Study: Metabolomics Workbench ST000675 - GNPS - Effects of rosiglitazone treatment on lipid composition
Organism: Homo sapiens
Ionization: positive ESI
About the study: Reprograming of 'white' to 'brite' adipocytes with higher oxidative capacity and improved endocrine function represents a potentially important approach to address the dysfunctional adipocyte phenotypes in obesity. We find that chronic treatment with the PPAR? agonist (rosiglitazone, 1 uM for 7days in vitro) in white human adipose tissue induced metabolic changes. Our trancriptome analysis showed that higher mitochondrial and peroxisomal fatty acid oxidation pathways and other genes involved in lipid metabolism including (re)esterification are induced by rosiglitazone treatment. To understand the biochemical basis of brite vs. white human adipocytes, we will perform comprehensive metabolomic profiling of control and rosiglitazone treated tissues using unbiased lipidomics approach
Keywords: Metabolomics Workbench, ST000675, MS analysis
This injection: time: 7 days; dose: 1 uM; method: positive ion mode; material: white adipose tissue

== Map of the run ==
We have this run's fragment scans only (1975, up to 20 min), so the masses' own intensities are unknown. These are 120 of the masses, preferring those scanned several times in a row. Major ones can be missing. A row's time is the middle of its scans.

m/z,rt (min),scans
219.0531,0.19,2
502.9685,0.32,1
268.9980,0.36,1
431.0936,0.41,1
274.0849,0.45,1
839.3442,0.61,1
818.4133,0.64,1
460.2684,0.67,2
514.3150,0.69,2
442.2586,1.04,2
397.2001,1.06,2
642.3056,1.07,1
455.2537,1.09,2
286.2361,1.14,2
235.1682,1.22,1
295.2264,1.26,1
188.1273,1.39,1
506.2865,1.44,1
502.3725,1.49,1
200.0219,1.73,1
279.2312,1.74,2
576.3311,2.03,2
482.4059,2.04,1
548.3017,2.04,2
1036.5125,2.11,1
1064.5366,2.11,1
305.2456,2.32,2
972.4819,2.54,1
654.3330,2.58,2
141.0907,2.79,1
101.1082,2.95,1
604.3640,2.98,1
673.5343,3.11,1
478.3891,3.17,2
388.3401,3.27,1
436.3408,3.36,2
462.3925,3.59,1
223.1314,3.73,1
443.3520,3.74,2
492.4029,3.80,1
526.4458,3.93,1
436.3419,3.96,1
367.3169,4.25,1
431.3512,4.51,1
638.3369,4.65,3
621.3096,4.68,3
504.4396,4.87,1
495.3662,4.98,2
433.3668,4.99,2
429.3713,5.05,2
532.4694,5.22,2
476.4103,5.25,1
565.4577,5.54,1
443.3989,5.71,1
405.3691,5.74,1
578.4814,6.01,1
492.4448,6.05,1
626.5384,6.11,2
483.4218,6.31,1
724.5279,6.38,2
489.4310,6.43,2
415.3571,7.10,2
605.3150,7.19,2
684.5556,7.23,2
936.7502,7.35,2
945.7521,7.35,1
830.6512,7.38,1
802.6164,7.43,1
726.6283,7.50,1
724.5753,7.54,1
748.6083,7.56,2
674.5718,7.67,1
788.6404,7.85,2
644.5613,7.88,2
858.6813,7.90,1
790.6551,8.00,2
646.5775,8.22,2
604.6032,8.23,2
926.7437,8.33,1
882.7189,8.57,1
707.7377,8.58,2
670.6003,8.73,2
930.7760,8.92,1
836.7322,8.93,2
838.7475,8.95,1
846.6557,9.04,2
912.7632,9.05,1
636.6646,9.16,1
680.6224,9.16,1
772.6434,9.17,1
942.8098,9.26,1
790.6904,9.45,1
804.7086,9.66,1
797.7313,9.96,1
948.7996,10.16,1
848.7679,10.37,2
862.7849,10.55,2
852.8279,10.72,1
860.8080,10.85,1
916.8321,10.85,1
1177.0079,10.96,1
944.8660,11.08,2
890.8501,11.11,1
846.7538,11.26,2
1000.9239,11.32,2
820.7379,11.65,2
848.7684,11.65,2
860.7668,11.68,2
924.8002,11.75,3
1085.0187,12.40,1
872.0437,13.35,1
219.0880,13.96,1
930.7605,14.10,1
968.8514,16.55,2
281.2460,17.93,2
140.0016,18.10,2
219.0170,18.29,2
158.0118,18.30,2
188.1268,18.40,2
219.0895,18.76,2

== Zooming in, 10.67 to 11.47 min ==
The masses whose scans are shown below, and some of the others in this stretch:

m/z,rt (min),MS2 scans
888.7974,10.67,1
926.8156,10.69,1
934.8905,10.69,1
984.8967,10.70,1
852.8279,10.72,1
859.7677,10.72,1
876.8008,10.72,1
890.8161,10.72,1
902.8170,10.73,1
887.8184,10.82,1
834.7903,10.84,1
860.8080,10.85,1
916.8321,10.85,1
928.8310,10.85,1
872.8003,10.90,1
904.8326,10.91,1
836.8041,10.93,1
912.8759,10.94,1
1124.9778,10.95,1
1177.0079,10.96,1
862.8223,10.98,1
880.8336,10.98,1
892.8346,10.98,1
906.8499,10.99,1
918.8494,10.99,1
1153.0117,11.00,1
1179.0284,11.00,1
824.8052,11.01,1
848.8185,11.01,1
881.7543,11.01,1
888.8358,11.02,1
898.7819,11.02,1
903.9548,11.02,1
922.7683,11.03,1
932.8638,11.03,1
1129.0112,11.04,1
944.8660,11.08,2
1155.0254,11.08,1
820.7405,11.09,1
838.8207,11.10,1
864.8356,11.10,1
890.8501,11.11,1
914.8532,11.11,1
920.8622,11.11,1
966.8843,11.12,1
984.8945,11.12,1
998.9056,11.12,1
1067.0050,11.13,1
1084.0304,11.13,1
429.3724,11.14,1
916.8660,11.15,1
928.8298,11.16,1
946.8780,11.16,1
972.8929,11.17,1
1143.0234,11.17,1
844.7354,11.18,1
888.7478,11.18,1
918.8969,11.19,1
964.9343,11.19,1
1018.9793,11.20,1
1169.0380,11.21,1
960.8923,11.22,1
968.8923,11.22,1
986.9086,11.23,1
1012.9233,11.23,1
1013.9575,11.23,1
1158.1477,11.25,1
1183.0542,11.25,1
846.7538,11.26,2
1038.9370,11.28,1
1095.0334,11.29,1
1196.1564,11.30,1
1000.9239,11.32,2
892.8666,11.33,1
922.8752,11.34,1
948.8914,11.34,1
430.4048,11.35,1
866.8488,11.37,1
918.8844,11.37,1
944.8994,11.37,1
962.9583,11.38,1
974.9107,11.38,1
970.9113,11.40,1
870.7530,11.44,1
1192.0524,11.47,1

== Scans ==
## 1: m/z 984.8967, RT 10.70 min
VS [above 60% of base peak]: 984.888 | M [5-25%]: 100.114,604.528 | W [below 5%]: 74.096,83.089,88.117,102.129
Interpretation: Best ion formula, uncertain: C63H118NO6+.

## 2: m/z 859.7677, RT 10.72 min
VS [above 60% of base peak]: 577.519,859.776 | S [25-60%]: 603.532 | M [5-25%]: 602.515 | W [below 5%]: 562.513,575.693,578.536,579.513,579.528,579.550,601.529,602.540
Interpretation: Best ion formula, uncertain: C55H103O6+. This ion alone may not settle the call. Estimated probability 0.66.
Peaks: 577.519 = C37H69O4+; 603.532 = C39H71O4+; 859.776 = C55H103O6+ precursor

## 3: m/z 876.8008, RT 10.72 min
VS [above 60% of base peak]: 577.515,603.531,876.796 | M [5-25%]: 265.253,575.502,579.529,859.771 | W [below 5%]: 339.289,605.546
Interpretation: Lipid: TG 52:2 (C55H102O6, [M+NH4]+). Only the total of carbons and double bonds is known.
Peaks: 265.253 = C18H33O+; 575.502 = C37H67O4+; 577.515 = C37H69O4+; 603.531 = C39H71O4+; 859.771 = C55H103O6+ (NH3 lost); 876.796 = C55H106NO6+ precursor

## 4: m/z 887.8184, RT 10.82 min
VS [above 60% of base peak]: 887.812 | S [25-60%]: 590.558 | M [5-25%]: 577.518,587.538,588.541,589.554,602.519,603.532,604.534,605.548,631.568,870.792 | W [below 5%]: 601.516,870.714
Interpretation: Best ion formula, uncertain: C57H108NO5+. The selected precursor is its M+1 isotope peak. Estimated probability 0.73.

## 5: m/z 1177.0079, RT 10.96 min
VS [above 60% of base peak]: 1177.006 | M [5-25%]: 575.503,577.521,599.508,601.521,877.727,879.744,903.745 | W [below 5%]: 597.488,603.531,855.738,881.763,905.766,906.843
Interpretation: Best ion formula, uncertain: C73H135NNaO8+. This ion alone may not settle the call. Estimated probability 0.74.
Peaks: 877.727 = C55H98NaO6+; 903.745 = C57H100NaO6+; 1177.006 = C73H135NNaO8+ precursor

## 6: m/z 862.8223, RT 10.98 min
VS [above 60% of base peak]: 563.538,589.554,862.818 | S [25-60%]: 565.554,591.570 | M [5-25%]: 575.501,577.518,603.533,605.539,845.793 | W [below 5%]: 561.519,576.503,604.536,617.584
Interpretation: C55H104O5, seen as [M+NH4]+: TG O-52:2.
Peaks: 563.538 = C37H71O3+; 565.554 = C37H73O3+; 589.554 = C39H73O3+; 862.818 = C55H108NO5+ precursor

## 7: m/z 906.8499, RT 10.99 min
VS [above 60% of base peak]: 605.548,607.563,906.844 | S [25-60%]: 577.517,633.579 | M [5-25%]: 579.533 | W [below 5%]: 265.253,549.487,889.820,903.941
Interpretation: [M+NH4]+ of TG 54:1, C57H108O6 (rule-based lipid annotation). Only the total of carbons and double bonds is known.
Peaks: 577.517 = C37H69O4+; 579.533 = C37H71O4+; 605.548 = C39H73O4+; 607.563 = C39H75O4+; 633.579 = C41H77O4+; 889.820 = C57H109O6+ (NH3 lost); 906.844 = C57H112NO6+ precursor

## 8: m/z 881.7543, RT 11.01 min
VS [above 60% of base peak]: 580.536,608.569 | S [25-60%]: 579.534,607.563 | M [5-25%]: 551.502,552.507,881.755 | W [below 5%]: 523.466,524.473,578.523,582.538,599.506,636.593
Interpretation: Best ion formula, uncertain: C55H102NaO6+. This ion alone may not settle the call.

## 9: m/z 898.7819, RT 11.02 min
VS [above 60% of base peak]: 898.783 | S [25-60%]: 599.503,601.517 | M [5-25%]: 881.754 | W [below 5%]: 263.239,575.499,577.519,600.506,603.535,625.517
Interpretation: Level 3: TG 54:5 | C57H100O6 | [M+NH4]+.
Peaks: 577.519 = C37H69O4+; 599.503 = C39H67O4+; 601.517 = C39H69O4+; 603.535 = C39H71O4+; 625.517 = C41H69O4+; 881.754 = C57H101O6+ (NH3 lost); 898.783 = C57H104NO6+ precursor

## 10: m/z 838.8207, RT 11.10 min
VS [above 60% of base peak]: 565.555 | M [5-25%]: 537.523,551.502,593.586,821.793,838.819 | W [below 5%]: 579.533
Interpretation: Best ion formula, uncertain: C53H108NO5+.
Peaks: 537.523 = C35H69O3+; 565.555 = C37H73O3+; 593.586 = C39H77O3+; 821.793 = C53H105O5+ (NH3 lost); 838.819 = C53H108NO5+ precursor

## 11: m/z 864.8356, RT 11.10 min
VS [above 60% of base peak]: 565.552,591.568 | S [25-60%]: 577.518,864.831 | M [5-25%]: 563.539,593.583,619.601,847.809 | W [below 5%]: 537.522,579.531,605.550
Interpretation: Best ion formula, uncertain: C55H110NO5+.
Peaks: 563.539 = C37H71O3+; 565.552 = C37H73O3+; 591.568 = C39H75O3+; 593.583 = C39H77O3+; 619.601 = C41H79O3+; 847.809 = C55H107O5+ (NH3 lost); 864.831 = C55H110NO5+ precursor

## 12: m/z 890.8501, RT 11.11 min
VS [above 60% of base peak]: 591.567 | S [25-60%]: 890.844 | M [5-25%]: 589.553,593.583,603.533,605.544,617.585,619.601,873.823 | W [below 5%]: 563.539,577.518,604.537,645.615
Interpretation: Ion formula C57H112NO5+; adduct and structure open.

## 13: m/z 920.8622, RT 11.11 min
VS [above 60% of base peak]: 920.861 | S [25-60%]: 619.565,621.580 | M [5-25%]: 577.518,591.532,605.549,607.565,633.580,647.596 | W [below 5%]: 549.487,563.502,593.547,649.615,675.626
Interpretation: [M+NH4]+ of TG 55:1, C58H110O6 (rule-based lipid annotation). Only the total of carbons and double bonds is known.
Peaks: 549.487 = C35H65O4+; 563.502 = C36H67O4+; 577.518 = C37H69O4+; 591.532 = C38H71O4+; 593.547 = C38H73O4+; 605.549 = C39H73O4+; 607.565 = C39H75O4+; 619.565 = C40H75O4+; 621.580 = C40H77O4+; 633.580 = C41H77O4+; 647.596 = C42H79O4+; 649.615 = C42H81O4+; 675.626 = C44H83O4+; 920.861 = C58H114NO6+ precursor

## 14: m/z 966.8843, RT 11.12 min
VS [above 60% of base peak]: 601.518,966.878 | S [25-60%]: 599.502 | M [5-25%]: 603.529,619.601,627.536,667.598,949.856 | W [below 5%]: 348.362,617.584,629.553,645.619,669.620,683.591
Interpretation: C63H116NO5+; most likely C63H112O5 as [M+NH4]+. No structure assigned. Estimated probability 0.90.
Peaks: 599.502 = C39H67O4+; 601.518 = C39H69O4+; 619.601 = C41H79O3+; 627.536 = C41H71O4+; 645.619 = C43H81O3+; 667.598 = C45H79O3+; 669.620 = C45H81O3+; 949.856 = C63H113O5+ (NH3 lost); 966.878 = C63H116NO5+ precursor

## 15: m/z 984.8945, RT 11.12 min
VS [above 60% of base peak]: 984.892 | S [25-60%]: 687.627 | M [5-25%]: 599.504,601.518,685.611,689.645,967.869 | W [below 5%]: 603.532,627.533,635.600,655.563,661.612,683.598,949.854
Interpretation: Level 3: TG 60:4 | C63H114O6 | [M+NH4]+.
Peaks: 599.504 = C39H67O4+; 601.518 = C39H69O4+; 603.532 = C39H71O4+; 627.533 = C41H71O4+; 635.600 = C41H79O4+; 655.563 = C43H75O4+; 661.612 = C43H81O4+; 683.598 = C45H79O4+; 685.611 = C45H81O4+; 687.627 = C45H83O4+; 689.645 = C45H85O4+; 949.854 = C63H113O5+ (H2O + NH3 lost); 967.869 = C63H115O6+ (NH3 lost); 984.892 = C63H118NO6+ precursor

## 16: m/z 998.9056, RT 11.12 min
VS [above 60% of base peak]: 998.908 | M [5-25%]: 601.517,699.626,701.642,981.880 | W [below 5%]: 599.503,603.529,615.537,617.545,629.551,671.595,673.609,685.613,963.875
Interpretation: Lipid: TG 61:4 (C64H116O6, [M+NH4]+). Only the total of carbons and double bonds is known.
Peaks: 599.503 = C39H67O4+; 601.517 = C39H69O4+; 615.537 = C40H71O4+; 629.551 = C41H73O4+; 671.595 = C44H79O4+; 673.609 = C44H81O4+; 685.613 = C45H81O4+; 699.626 = C46H83O4+; 701.642 = C46H85O4+; 963.875 = C64H115O5+ (H2O + NH3 lost); 981.880 = C64H117O6+ (NH3 lost); 998.908 = C64H120NO6+ precursor

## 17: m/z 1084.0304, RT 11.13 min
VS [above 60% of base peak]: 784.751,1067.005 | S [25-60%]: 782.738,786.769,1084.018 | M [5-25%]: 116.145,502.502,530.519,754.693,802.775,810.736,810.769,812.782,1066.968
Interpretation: Mass differences fit NH3 to 1067.005.

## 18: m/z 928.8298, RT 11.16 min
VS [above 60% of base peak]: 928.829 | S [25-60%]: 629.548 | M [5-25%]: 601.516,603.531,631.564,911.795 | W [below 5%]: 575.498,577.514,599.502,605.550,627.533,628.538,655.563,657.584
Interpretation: Ion formula C59H110NO6+; adduct and structure open. Estimated probability 1.00. Likely class: Glycerolipids.
Peaks: 599.502 = C39H67O4+; 601.516 = C39H69O4+; 603.531 = C39H71O4+; 605.550 = C39H73O4+; 627.533 = C41H71O4+; 629.548 = C41H73O4+; 631.564 = C41H75O4+; 928.829 = C59H110NO6+ precursor

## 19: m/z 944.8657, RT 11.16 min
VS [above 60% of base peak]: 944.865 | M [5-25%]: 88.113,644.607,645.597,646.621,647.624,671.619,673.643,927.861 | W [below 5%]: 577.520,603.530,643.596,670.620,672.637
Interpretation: Best ion formula, uncertain: C60H114NO6+. Estimated probability 0.77.
Peaks: 577.520 = C37H69O4+; 670.620 = C44H80NO3+; 671.619 = C41H83O6+; 944.865 = C60H114NO6+ precursor

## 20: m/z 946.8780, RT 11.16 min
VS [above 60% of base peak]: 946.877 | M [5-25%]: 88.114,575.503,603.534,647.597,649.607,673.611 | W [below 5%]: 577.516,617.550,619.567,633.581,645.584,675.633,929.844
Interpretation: Ion formula C60H116NO6+; adduct and structure open. Estimated probability 1.00.
Peaks: 575.503 = C37H67O4+; 577.516 = C37H69O4+; 603.534 = C39H71O4+; 617.550 = C40H73O4+; 619.567 = C40H75O4+; 633.581 = C41H77O4+; 645.584 = C42H77O4+; 647.597 = C42H79O4+; 673.611 = C44H81O4+; 675.633 = C44H83O4+; 946.877 = C60H116NO6+ precursor

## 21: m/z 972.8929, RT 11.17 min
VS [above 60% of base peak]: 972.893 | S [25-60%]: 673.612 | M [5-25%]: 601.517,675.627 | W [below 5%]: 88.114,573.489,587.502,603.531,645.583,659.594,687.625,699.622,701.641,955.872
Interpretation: [M+NH4]+ of TG 59:3, C62H114O6 (rule-based lipid annotation). Sum composition; the individual chains are not resolved.
Peaks: 573.489 = C37H65O4+; 587.502 = C38H67O4+; 601.517 = C39H69O4+; 603.531 = C39H71O4+; 645.583 = C42H77O4+; 673.612 = C44H81O4+; 675.627 = C44H83O4+; 701.641 = C46H85O4+; 955.872 = C62H115O6+ (NH3 lost); 972.893 = C62H118NO6+ precursor

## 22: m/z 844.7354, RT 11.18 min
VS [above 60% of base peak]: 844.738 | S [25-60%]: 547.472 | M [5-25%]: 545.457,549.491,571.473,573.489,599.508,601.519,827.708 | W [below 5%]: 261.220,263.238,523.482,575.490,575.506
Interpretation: triacylglycerol; TG 50:4; C53H94O6; [M+NH4]+.
Peaks: 261.220 = C18H29O+; 263.238 = C18H31O+; 545.457 = C35H61O4+; 547.472 = C35H63O4+; 549.491 = C35H65O4+; 571.473 = C37H63O4+; 573.489 = C37H65O4+; 575.506 = C37H67O4+; 599.508 = C39H67O4+; 601.519 = C39H69O4+; 827.708 = C53H95O6+ (NH3 lost); 844.738 = C53H98NO6+ precursor

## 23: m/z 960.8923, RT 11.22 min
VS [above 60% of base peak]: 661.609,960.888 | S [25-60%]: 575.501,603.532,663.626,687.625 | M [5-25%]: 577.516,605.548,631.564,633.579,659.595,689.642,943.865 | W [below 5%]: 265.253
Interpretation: triacylglycerol; TG 58:2; C61H114O6; [M+NH4]+. Sum composition; the individual chains are not resolved.
Peaks: 575.501 = C37H67O4+; 577.516 = C37H69O4+; 603.532 = C39H71O4+; 605.548 = C39H73O4+; 631.564 = C41H75O4+; 633.579 = C41H77O4+; 659.595 = C43H79O4+; 661.609 = C43H81O4+; 663.626 = C43H83O4+; 687.625 = C45H83O4+; 689.642 = C45H85O4+; 943.865 = C61H115O6+ (NH3 lost); 960.888 = C61H118NO6+ precursor

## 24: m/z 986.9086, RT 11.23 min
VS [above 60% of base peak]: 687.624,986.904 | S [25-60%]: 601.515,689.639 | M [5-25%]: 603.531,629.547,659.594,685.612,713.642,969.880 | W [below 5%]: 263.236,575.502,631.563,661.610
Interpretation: Lipid: TG 60:3 (C63H116O6, [M+NH4]+). Sum composition; the individual chains are not resolved.
Peaks: 575.502 = C37H67O4+; 601.515 = C39H69O4+; 603.531 = C39H71O4+; 629.547 = C41H73O4+; 659.594 = C43H79O4+; 661.610 = C43H81O4+; 685.612 = C45H81O4+; 689.639 = C45H85O4+; 713.642 = C47H85O4+; 969.880 = C63H117O6+ (NH3 lost); 986.904 = C63H120NO6+ precursor

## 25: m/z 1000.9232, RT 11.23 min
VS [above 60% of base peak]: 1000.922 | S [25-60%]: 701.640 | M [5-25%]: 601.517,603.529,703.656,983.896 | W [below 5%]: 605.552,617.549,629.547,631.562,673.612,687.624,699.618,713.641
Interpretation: Level 3: TG 61:3 | C64H118O6 | [M+NH4]+.
Peaks: 601.517 = C39H69O4+; 605.552 = C39H73O4+; 617.549 = C40H73O4+; 629.547 = C41H73O4+; 631.562 = C41H75O4+; 673.612 = C44H81O4+; 701.640 = C46H85O4+; 703.656 = C46H87O4+; 713.641 = C47H85O4+; 983.896 = C64H119O6+ (NH3 lost); 1000.922 = C64H122NO6+ precursor

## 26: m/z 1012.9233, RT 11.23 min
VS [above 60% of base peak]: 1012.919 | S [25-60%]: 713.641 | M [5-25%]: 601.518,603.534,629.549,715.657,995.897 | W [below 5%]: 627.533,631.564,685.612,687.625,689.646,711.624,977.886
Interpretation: Lipid: TG 62:4 (C65H118O6, [M+NH4]+). Sum composition; the individual chains are not resolved.
Peaks: 601.518 = C39H69O4+; 603.534 = C39H71O4+; 627.533 = C41H71O4+; 629.549 = C41H73O4+; 685.612 = C45H81O4+; 687.625 = C45H83O4+; 711.624 = C47H83O4+; 713.641 = C47H85O4+; 715.657 = C47H87O4+; 995.897 = C65H119O6+ (NH3 lost); 1012.919 = C65H122NO6+ precursor

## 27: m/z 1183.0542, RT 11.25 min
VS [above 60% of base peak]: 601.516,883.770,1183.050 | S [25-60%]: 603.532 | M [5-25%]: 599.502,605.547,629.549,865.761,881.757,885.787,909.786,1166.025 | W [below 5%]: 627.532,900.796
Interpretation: C75H140NO8+; most likely C75H136O8 as [M+NH4]+. No structure assigned. Estimated probability 0.94.
Peaks: 865.761 = C57H101O5+; 881.757 = C57H101O6+; 883.770 = C57H103O6+; 885.787 = C57H105O6+; 900.796 = C57H106NO6+; 909.786 = C59H105O6+; 1166.025 = C75H137O8+ (NH3 lost); 1183.050 = C75H140NO8+ precursor

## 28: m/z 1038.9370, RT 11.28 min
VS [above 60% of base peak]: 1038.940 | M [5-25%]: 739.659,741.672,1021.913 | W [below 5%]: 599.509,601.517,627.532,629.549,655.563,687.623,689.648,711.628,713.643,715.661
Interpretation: C67H124NO6+; most likely C67H120O6 as [M+NH4]+. No structure assigned. Estimated probability 0.91.
Peaks: 599.509 = C39H67O4+; 601.517 = C39H69O4+; 627.532 = C41H71O4+; 629.549 = C41H73O4+; 655.563 = C43H75O4+; 689.648 = C45H85O4+; 711.628 = C47H83O4+; 713.643 = C47H85O4+; 715.661 = C47H87O4+; 739.659 = C49H87O4+; 741.672 = C49H89O4+; 1021.913 = C67H121O6+ (NH3 lost); 1038.940 = C67H124NO6+ precursor

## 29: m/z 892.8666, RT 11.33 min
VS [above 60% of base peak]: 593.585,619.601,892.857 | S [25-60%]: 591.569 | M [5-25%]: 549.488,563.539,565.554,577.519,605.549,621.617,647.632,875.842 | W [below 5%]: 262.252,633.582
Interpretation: Level 3: C57H110O5 | [M+NH4]+ | TG O-54:1 or isomer.
Peaks: 563.539 = C37H71O3+; 565.554 = C37H73O3+; 591.569 = C39H75O3+; 593.585 = C39H77O3+; 619.601 = C41H79O3+; 621.617 = C41H81O3+; 647.632 = C43H83O3+

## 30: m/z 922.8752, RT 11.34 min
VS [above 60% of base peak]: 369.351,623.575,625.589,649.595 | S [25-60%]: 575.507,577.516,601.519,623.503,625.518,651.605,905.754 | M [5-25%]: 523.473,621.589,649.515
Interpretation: Best ion formula, uncertain: C58H116NO6+.

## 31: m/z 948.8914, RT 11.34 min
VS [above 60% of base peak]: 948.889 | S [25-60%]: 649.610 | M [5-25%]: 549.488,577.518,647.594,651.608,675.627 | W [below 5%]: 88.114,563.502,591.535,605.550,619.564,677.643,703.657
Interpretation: triacylglycerol; TG 57:1; C60H114O6; [M+NH4]+. Only the total of carbons and double bonds is known.
Peaks: 549.488 = C35H65O4+; 563.502 = C36H67O4+; 577.518 = C37H69O4+; 591.535 = C38H71O4+; 605.550 = C39H73O4+; 619.564 = C40H75O4+; 647.594 = C42H79O4+; 649.610 = C42H81O4+; 675.627 = C44H83O4+; 677.643 = C44H85O4+; 703.657 = C46H87O4+; 948.889 = C60H118NO6+ precursor

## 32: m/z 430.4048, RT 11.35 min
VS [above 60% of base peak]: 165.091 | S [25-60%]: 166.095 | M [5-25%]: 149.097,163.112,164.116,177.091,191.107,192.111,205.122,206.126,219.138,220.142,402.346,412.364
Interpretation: Best ion formula, uncertain: C29H52NO+.

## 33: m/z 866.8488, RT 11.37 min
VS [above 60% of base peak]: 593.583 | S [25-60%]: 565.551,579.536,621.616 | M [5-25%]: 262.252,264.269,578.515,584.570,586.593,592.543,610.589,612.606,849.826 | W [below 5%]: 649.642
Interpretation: Ion formula C55H112NO5+; adduct and structure open. Estimated probability 0.99.
Peaks: 262.252 = C18H32N+; 264.269 = C18H34N+; 593.583 = C39H77O3+; 621.616 = C41H81O3+; 849.826 = C55H109O5+ (NH3 lost)

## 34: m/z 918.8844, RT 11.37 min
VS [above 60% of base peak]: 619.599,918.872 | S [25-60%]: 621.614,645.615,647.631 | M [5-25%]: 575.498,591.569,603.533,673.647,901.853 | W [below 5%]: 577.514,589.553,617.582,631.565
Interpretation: Best ion formula, uncertain: C59H116NO5+.
Peaks: 589.553 = C39H73O3+; 591.569 = C39H75O3+; 619.599 = C41H79O3+; 621.614 = C41H81O3+; 645.615 = C43H81O3+; 647.631 = C43H83O3+; 673.647 = C45H85O3+; 901.853 = C59H113O5+ (NH3 lost)

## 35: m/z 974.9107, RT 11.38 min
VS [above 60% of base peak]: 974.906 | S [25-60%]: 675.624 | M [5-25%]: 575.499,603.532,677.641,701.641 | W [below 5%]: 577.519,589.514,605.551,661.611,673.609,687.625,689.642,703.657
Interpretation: [M+NH4]+ of TG 59:2, C62H116O6 (rule-based lipid annotation).
Peaks: 577.519 = C37H69O4+; 603.532 = C39H71O4+; 605.551 = C39H73O4+; 661.611 = C43H81O4+; 673.609 = C44H81O4+; 675.624 = C44H83O4+; 677.641 = C44H85O4+; 687.625 = C45H83O4+; 689.642 = C45H85O4+; 701.641 = C46H85O4+; 703.657 = C46H87O4+; 974.906 = C62H120NO6+ precursor

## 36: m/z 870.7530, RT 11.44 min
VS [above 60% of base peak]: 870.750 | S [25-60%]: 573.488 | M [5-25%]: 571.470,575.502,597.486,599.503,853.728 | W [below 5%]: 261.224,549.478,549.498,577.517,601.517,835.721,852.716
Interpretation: [M+NH4]+ of TG 52:5, C55H96O6 (rule-based lipid annotation). Only the total of carbons and double bonds is known.
Peaks: 261.224 = C18H29O+; 571.470 = C37H63O4+; 573.488 = C37H65O4+; 575.502 = C37H67O4+; 597.486 = C39H65O4+; 599.503 = C39H67O4+; 835.721 = C55H95O5+ (H2O + NH3 lost); 853.728 = C55H97O6+ (NH3 lost); 870.750 = C55H100NO6+ precursor

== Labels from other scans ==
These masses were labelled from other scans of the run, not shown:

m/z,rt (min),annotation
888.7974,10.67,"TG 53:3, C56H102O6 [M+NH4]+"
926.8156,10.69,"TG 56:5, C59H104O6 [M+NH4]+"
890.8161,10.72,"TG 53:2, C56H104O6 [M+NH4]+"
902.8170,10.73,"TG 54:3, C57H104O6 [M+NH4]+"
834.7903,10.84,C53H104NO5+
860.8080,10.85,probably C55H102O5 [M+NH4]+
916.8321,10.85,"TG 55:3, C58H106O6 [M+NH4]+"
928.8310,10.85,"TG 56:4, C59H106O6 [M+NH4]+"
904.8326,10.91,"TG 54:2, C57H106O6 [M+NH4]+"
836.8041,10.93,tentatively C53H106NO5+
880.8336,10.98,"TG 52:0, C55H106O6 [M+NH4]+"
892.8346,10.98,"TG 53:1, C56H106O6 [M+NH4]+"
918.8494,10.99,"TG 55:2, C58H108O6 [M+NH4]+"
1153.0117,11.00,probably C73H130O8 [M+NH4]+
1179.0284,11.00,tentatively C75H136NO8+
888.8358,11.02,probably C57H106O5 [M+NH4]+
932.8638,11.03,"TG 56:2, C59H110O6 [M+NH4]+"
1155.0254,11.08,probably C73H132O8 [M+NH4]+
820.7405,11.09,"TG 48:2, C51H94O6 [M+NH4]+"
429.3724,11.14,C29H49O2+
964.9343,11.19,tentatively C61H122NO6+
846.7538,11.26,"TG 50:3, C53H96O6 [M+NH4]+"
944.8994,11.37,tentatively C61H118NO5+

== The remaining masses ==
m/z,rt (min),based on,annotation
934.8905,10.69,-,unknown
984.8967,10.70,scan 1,tentatively C63H118NO6+
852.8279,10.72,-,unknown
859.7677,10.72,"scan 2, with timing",probably [M+H]+ of the molecule that gives 876.8008 (TG 52:2)
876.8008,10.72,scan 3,"TG 52:2, C55H102O6 [M+NH4]+"
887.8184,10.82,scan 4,perhaps an isotope peak of C57H108NO5+
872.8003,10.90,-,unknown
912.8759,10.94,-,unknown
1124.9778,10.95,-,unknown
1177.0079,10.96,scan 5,tentatively C73H135NNaO8+
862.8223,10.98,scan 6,"putatively TG O-52:2, C55H104O5 [M+NH4]+"
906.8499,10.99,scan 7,"TG 54:1, C57H108O6 [M+NH4]+"
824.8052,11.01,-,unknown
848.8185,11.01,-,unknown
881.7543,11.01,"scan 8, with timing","tentatively C55H102NaO6+, though it may just be [M+H]+ of the molecule that gives 898.7819 (TG 54:5)"
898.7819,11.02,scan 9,"TG 54:5, C57H100O6 [M+NH4]+"
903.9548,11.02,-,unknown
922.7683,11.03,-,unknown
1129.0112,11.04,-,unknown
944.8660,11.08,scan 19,tentatively C60H114NO6+
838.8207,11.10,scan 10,tentatively C53H108NO5+
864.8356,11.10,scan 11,tentatively C55H110NO5+
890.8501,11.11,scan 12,probably C57H112NO5+
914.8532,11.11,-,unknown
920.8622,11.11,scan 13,"TG 55:1, C58H110O6 [M+NH4]+"
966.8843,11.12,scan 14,probably C63H112O5 [M+NH4]+
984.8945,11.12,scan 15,"TG 60:4, C63H114O6 [M+NH4]+"
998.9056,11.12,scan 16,"TG 61:4, C64H116O6 [M+NH4]+"
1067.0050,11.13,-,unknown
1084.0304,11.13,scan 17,unknown
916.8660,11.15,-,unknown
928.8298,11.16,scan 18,C59H110NO6+
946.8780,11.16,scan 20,C60H116NO6+
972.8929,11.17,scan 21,"TG 59:3, C62H114O6 [M+NH4]+"
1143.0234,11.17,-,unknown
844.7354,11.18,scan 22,"TG 50:4, C53H94O6 [M+NH4]+"
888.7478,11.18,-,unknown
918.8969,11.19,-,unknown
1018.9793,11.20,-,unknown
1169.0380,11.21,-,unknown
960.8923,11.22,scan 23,"TG 58:2, C61H114O6 [M+NH4]+"
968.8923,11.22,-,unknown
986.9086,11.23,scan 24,"TG 60:3, C63H116O6 [M+NH4]+"
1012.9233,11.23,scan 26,"TG 62:4, C65H118O6 [M+NH4]+"
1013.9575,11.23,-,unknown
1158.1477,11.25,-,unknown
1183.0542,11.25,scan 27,probably C75H136O8 [M+NH4]+
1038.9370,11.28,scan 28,probably C67H120O6 [M+NH4]+
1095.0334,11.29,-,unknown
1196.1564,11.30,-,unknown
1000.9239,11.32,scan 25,"TG 61:3, C64H118O6 [M+NH4]+"
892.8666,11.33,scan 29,"tentatively TG O-54:1 or an isomer, C57H110O5 [M+NH4]+"
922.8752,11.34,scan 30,tentatively C58H116NO6+
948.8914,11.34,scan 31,"TG 57:1, C60H114O6 [M+NH4]+"
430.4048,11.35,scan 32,tentatively C29H52NO+
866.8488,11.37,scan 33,C55H112NO5+
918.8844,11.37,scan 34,tentatively C59H116NO5+
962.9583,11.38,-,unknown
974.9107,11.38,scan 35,"TG 59:2, C62H116O6 [M+NH4]+"
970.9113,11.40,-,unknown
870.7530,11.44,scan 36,"TG 52:5, C55H96O6 [M+NH4]+"
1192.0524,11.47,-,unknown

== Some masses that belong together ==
- At 10.72 min, 2 masses probably come from one molecule, TG 52:2 (C55H102O6): 876.8008 [M+NH4]+ and 859.7677 [M+H]+.